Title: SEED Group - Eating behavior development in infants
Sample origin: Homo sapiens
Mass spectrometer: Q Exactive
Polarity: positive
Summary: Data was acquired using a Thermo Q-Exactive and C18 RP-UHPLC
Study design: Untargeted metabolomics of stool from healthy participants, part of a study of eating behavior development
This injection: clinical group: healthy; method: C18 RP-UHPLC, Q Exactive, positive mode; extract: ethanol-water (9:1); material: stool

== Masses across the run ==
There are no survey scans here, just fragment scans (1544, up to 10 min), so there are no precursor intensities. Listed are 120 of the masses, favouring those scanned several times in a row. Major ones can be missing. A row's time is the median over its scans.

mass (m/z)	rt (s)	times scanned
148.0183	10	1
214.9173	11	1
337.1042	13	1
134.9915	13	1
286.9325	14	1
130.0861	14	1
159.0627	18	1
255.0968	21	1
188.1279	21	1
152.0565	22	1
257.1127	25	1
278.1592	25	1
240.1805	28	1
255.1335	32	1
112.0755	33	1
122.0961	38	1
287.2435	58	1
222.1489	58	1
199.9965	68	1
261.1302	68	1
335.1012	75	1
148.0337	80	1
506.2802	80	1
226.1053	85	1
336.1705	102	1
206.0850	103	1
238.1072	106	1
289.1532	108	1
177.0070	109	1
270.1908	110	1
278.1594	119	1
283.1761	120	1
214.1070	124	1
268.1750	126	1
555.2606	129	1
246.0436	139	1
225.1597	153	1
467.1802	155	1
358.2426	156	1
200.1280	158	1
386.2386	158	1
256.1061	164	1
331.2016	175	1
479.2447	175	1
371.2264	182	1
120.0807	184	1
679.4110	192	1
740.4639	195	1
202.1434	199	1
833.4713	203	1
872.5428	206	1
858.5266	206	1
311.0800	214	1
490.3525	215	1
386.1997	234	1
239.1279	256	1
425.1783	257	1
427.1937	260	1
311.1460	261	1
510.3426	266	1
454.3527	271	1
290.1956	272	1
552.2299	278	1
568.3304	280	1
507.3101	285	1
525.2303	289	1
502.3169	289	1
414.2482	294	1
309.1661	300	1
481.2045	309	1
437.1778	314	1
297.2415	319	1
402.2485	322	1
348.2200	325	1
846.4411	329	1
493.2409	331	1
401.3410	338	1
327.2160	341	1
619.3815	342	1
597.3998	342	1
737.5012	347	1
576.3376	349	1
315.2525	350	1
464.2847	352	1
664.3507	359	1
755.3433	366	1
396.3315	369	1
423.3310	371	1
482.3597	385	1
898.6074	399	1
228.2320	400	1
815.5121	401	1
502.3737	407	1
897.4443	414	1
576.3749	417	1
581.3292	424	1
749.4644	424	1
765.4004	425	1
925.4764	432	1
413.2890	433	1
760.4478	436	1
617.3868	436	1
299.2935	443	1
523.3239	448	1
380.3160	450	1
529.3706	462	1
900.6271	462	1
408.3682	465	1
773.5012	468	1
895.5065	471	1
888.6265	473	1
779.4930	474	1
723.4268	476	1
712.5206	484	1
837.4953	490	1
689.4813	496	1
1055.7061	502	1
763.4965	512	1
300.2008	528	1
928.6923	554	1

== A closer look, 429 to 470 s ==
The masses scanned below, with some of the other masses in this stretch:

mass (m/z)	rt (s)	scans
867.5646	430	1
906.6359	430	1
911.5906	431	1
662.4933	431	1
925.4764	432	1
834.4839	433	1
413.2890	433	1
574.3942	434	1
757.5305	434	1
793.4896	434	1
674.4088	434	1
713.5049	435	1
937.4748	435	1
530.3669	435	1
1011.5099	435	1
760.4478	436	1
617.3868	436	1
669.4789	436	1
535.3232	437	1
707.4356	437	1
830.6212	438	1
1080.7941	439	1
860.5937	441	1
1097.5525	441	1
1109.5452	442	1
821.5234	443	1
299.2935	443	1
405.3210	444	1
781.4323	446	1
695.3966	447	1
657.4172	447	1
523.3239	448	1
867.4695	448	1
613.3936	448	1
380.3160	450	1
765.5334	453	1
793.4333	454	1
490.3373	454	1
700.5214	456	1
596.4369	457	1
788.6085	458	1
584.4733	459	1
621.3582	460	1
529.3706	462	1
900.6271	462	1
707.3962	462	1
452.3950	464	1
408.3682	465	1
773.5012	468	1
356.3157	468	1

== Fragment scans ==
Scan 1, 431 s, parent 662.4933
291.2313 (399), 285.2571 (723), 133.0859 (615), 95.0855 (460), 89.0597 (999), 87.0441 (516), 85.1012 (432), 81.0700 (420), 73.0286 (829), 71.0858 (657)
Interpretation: Low-mass fragments fit 95.0855 C7H11+, 89.0597 C4H9O2+, 87.0441 C4H7O2+, 85.1012 C6H13+, 81.0700 C6H9+, 73.0286 C3H5O2+, 71.0858 C5H11+. Commonly read as 89.0597 (polyethylene glycol unit), though other structures fit.

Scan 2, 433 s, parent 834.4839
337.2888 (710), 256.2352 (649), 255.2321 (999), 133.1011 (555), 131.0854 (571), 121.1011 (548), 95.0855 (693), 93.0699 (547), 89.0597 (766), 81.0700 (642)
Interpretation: Low-mass fragments fit 131.0854 C10H11+, 121.1011 C9H13+, 95.0855 C7H11+, 93.0699 C7H9+, 89.0597 C4H9O2+, 81.0700 C6H9+. Commonly read as 89.0597 (polyethylene glycol unit), though other structures fit.

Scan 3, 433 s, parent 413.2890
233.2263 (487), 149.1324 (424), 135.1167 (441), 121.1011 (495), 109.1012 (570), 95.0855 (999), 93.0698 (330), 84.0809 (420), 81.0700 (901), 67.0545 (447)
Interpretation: Mass differences fit C6H12O6 to 233.2263. Low-mass fragments fit 149.1324 C11H17+, 135.1167 C10H15+, 121.1011 C9H13+, 109.1012 C8H13+, 95.0855 C7H11+, 93.0698 C7H9+, 84.0809 C5H10N+, 81.0700 C6H9+, 67.0545 C5H7+. Commonly read as 84.0809 (lysine or pipecolate immonium), though other structures fit.

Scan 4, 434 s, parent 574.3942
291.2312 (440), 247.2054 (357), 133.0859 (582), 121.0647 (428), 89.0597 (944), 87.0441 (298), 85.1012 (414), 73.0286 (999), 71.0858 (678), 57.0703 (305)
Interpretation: [M+NH4]+ of C30H52O9; a weak lead is CCCCCCCCCc1ccc(OCCOCCOCCOCCOCCOCCOCCC(=O)O)cc1 or something close to it. Estimated probability 0.52.
Chance of each structure for C30H52O9 [M+NH4]+:
CCCCCCCCCc1ccc(OCCOCCOCCOCCOCCOCCOCCC(=O)O)cc1 (0.21)
CCCCCCCCCc1ccc(OCCOCCOCCOCCOCCOCCOCCOC=O)cc1 (in silico) (0.05)
not listed (0.74)
Annotated peaks:
57.0703 C4H9+
71.0858 C5H11+
73.0286 C3H5O2+
85.1012 C6H13+
87.0441 C4H7O2+
89.0597 C4H9O2+
121.0647 C8H9O+
247.2054 C17H27O+
291.2312 C19H31O2+

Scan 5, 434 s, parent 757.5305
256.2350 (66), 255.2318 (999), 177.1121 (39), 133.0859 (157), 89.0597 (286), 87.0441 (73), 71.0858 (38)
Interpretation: Likely CCCCCCCCCCCCCC(=O)OCCOCCOCCOCCOCCOCCOCCOCCOCCOCCOCCOCCO or a close isomer (C38H76O14, [M+H]+). Estimated probability 0.72.
Annotated peaks:
87.0441 C4H7O2+
89.0597 C4H9O2+
255.2318 C16H31O2+

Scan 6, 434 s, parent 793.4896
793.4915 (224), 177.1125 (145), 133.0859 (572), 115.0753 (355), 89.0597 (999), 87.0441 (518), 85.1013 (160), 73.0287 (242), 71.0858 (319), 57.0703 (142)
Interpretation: Ion formula probably C38H74NaO15+. This ion alone may not settle the call. Estimated probability 0.73.
Annotated peaks:
57.0703 C4H9+
71.0858 C5H11+
73.0287 C3H5O2+
85.1013 C6H13+
87.0441 C4H7O2+
89.0597 C4H9O2+
115.0753 C6H11O2+
177.1125 C8H17O4+
793.4915 precursor

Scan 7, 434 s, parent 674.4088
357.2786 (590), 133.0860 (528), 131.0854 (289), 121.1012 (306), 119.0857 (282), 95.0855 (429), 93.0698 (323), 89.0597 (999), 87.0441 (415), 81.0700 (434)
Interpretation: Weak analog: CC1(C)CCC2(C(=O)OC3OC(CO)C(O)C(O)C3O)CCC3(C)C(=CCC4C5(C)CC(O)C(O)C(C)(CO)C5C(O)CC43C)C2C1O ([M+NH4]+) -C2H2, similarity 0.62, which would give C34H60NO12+. Candidate ion formulas, none certain: C34H60NO12+, score 0.46. Low-mass fragments fit 131.0854 C10H11+, 121.1012 C9H13+, 119.0857 C9H11+, 95.0855 C7H11+, 93.0698 C7H9+, 89.0597 C4H9O2+, 87.0441 C4H7O2+, 81.0700 C6H9+. Commonly read as 89.0597 (polyethylene glycol unit), though other structures fit.

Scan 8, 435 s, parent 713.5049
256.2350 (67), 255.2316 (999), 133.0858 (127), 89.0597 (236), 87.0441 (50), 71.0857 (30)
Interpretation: Likely CCCCCCCCCCCCCC(=O)OCCOCCOCCOCCOCCOCCOCCOCCOCCOCCOCCO or a close isomer (C36H72O13, [M+H]+). Estimated probability 0.72.
Annotated peaks:
87.0441 C4H7O2+
89.0597 C4H9O2+
255.2316 C16H31O2+

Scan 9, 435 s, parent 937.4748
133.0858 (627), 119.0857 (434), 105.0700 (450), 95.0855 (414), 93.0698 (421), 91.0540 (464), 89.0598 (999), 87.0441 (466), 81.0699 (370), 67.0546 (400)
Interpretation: Low-mass fragments fit 119.0857 C9H11+, 105.0700 C8H9+, 95.0855 C7H11+, 93.0698 C7H9+, 91.0540 C7H7+, 89.0598 C4H9O2+, 87.0441 C4H7O2+, 81.0699 C6H9+, 67.0546 C5H7+. Commonly read as 91.0540 (benzyl or tropylium), 89.0598 (polyethylene glycol unit), though other structures fit.

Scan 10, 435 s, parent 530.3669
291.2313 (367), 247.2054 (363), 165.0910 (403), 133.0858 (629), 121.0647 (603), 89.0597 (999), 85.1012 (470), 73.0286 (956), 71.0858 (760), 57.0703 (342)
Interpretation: [M+NH4]+ of C28H48O8; a weak lead is CCCCCCCCc1ccc(OCCOCCOCCOCCOCCOCCOCC=O)cc1 or something close to it. Estimated probability 0.51.
Annotated peaks:
57.0703 C4H9+
71.0858 C5H11+
73.0286 C3H5O2+
85.1012 C6H13+
121.0647 C8H9O+
165.0910 C10H13O2+
247.2054 C17H27O+
291.2313 C19H31O2+

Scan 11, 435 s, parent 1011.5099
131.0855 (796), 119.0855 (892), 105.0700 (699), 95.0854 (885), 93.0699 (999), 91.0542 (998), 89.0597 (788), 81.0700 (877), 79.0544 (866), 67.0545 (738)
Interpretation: Ion formula probably C49H80NaO20+. This ion alone may not settle the call. Estimated probability 0.74.
Annotated peaks:
67.0545 C5H7+
79.0544 C6H7+
81.0700 C6H9+
89.0597 C4H9O2+
91.0542 C7H7+
93.0699 C7H9+
95.0854 C7H11+
105.0700 C8H9+
119.0855 C9H11+
131.0855 C10H11+

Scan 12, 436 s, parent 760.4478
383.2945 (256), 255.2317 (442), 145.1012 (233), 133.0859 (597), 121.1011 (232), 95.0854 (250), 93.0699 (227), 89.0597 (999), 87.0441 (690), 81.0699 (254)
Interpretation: Low-mass fragments fit 145.1012 C11H13+, 121.1011 C9H13+, 95.0854 C7H11+, 93.0699 C7H9+, 89.0597 C4H9O2+, 87.0441 C4H7O2+, 81.0699 C6H9+. Commonly read as 89.0597 (polyethylene glycol unit), though other structures fit.

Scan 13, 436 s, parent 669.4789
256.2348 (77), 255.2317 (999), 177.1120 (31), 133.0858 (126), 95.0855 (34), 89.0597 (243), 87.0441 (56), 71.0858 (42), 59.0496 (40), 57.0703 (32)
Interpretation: Candidate ion formulas, none certain: C34H69O12+, score 0.26. Low-mass fragments fit 89.0597 C4H9O2+, 87.0441 C4H7O2+. Commonly read as 89.0597 (polyethylene glycol unit), though other structures fit.

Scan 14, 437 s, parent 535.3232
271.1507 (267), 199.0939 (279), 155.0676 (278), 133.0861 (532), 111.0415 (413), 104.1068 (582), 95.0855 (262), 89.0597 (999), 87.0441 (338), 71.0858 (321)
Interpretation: Elutes with scan 10, and together they fit one molecule, C28H48O8, as [M+NH4]+ there and [M+Na]+ here. So this ion is probably C28H48NaO8+.
Annotated peaks:
71.0858 C5H11+
87.0441 C4H7O2+
95.0855 C7H11+
111.0415 C4H8NaO2+
155.0676 C6H12NaO3+
199.0939 C8H16NaO4+
271.1507 C12H24NaO5+

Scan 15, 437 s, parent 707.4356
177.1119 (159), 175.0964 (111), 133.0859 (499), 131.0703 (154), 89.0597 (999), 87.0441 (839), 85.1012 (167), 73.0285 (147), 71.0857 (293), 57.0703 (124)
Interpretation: Candidate ion formulas, none certain: C39H63O11+, score 0.68. If right, neutral C39H62O11, [M+H]+. Assuming C39H63O11+: fragments: 175.0964 C8H15O4+, 131.0703 C6H11O3+, 87.0441 C4H7O2+, 85.1012 C6H13+, 73.0285 C3H5O2+, 71.0857 C5H11+, 57.0703 C4H9+.

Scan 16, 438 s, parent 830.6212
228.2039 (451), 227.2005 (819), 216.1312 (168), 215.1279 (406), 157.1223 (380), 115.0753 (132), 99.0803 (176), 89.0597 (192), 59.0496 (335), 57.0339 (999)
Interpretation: Low-mass fragments fit 157.1223 C9H17O2+, 115.0753 C6H11O2+, 89.0597 C4H9O2+, 59.0496 C3H7O+, 57.0339 C3H5O+. Commonly read as 89.0597 (polyethylene glycol unit), though other structures fit.

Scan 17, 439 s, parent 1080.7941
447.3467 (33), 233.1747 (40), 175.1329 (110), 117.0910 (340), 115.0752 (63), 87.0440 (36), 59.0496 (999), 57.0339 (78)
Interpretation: [M+NH4]+ of C54H110O19; best candidate, uncertain: CC(O)COC(C)COC(C)COC(C)COC(C)COC(C)COC(C)COC(C)COC(C)COC(C)COC(C)COC(C)COC(C)COC(C)COC(C)COC(C)COC(C)COC(C)CO. Estimated probability 0.56. Class: Organooxygen compounds.
Chance of each structure for C54H110O19 [M+NH4]+:
CC(O)COC(C)COC(C)COC(C)COC(C)COC(C)COC(C)COC(C)COC(C)COC(C)COC(C)COC(C)COC(C)COC(C)COC(C)COC(C)COC(C)COC(C)CO (0.56)
not listed (0.44)
Annotated peaks:
57.0339 C3H5O+
59.0496 C3H7O+
115.0752 C6H11O2+
117.0910 C6H13O2+
175.1329 C9H19O3+

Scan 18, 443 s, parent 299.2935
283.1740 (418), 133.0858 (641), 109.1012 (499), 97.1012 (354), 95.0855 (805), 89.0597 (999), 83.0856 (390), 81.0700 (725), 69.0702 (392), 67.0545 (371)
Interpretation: C19H39O2+; most likely C19H38O2 as [M+H]+. No structure assigned. Estimated probability 0.77.
Annotated peaks:
67.0545 C5H7+
69.0702 C5H9+
81.0700 C6H9+
83.0856 C6H11+
95.0855 C7H11+
97.1012 C7H13+
109.1012 C8H13+

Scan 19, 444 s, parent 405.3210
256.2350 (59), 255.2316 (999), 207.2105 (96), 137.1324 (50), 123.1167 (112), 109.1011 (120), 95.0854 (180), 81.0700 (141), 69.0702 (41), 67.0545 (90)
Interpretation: Ion formula probably C22H45O6+. This ion alone may not settle the call. Estimated probability 0.59.
Annotated peaks:
67.0545 C5H7+
69.0702 C5H9+
81.0700 C6H9+
95.0854 C7H11+
109.1011 C8H13+
123.1167 C9H15+
137.1324 C10H17+
207.2105 C15H27+
255.2316 C16H31O2+

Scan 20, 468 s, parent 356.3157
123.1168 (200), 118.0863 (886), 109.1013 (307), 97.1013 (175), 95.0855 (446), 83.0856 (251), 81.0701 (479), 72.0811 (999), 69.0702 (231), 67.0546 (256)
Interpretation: C21H42NO3+; most likely C21H41NO3 as [M+H]+. No structure assigned. Estimated probability 0.97. Class: Carboxylic acids and derivatives.
Annotated peaks:
67.0546 C5H7+
69.0702 C5H9+
72.0811 C4H10N+
81.0701 C6H9+
83.0856 C6H11+
95.0855 C7H11+
97.1013 C7H13+
109.1013 C8H13+
118.0863 C5H12NO2+
123.1168 C9H15+

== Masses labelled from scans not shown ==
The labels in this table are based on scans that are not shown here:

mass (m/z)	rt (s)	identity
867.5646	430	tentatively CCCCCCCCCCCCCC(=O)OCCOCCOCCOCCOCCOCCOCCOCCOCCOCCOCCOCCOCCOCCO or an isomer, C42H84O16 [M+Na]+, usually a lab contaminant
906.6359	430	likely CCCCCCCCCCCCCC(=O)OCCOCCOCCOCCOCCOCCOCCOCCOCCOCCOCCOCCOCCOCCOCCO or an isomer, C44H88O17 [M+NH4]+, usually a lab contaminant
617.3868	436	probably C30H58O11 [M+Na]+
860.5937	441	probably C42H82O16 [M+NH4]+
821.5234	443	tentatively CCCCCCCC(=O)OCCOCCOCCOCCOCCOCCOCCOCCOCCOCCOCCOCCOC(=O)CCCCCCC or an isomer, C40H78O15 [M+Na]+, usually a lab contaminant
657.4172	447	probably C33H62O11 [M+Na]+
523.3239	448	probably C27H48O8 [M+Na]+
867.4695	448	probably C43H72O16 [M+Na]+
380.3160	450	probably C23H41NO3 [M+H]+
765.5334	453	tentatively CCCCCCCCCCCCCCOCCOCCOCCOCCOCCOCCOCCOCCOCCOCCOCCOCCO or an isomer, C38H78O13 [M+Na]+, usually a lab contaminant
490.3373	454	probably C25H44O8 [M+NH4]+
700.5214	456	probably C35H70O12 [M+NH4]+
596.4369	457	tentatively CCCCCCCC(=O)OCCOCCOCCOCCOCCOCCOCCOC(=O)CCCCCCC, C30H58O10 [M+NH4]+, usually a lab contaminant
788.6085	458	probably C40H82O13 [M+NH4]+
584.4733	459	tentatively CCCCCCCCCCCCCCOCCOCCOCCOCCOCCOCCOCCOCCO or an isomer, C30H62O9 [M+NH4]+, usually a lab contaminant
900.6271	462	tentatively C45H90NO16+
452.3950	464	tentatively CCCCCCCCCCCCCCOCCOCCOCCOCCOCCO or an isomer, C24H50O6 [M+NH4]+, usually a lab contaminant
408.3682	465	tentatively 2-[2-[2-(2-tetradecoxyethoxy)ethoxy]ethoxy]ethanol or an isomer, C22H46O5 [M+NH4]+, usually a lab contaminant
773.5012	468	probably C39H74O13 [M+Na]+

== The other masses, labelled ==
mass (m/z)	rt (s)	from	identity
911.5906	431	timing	probably [M+Na]+ of the molecule that gives 906.6359 (C44H88O17), usually a lab contaminant
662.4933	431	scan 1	no label
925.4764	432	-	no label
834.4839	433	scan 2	no label
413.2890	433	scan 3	no label
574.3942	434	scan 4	tentatively CCCCCCCCCc1ccc(OCCOCCOCCOCCOCCOCCOCCC(=O)O)cc1 or an isomer, C30H52O9 [M+NH4]+, usually a lab contaminant
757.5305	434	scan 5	likely CCCCCCCCCCCCCC(=O)OCCOCCOCCOCCOCCOCCOCCOCCOCCOCCOCCOCCO or an isomer, C38H76O14 [M+H]+, usually a lab contaminant
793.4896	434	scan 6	tentatively C38H74NaO15+
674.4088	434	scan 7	no label
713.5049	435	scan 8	likely CCCCCCCCCCCCCC(=O)OCCOCCOCCOCCOCCOCCOCCOCCOCCOCCOCCO or an isomer, C36H72O13 [M+H]+, usually a lab contaminant
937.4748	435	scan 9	no label
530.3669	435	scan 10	tentatively CCCCCCCCc1ccc(OCCOCCOCCOCCOCCOCCOCC=O)cc1 or an isomer, C28H48O8 [M+NH4]+, usually a lab contaminant
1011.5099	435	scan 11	tentatively C49H80NaO20+
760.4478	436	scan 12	no label
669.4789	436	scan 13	no label
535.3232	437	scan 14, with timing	probably [M+Na]+ of the molecule that gives 530.3669 (tentatively CCCCCCCCc1ccc(OCCOCCOCCOCCOCCOCCOCC=O)cc1 or an isomer), usually a lab contaminant
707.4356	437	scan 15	no label
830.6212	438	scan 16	no label
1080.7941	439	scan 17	tentatively CC(O)COC(C)COC(C)COC(C)COC(C)COC(C)COC(C)COC(C)COC(C)COC(C)COC(C)COC(C)COC(C)COC(C)COC(C)COC(C)COC(C)COC(C)CO, C54H110O19 [M+NH4]+, usually a lab contaminant
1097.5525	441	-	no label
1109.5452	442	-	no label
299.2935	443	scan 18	probably C19H38O2 [M+H]+
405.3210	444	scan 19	tentatively C22H45O6+
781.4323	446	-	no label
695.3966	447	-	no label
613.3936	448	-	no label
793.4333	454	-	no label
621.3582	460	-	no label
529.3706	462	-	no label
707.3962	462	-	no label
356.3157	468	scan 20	probably C21H41NO3 [M+H]+

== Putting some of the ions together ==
- At 430 s, 2 masses probably come from one molecule, likely CCCCCCCCCCCCCC(=O)OCCOCCOCCOCCOCCOCCOCCOCCOCCOCCOCCOCCOCCOCCOCCO or an isomer (C44H88O17), usually a lab contaminant: 906.6359 [M+NH4]+ and 911.5906 [M+Na]+.
- At 435 s, 2 masses probably come from one molecule, tentatively CCCCCCCCc1ccc(OCCOCCOCCOCCOCCOCCOCC=O)cc1 or an isomer (C28H48O8), usually a lab contaminant: 530.3669 [M+NH4]+ and 535.3232 [M+Na]+.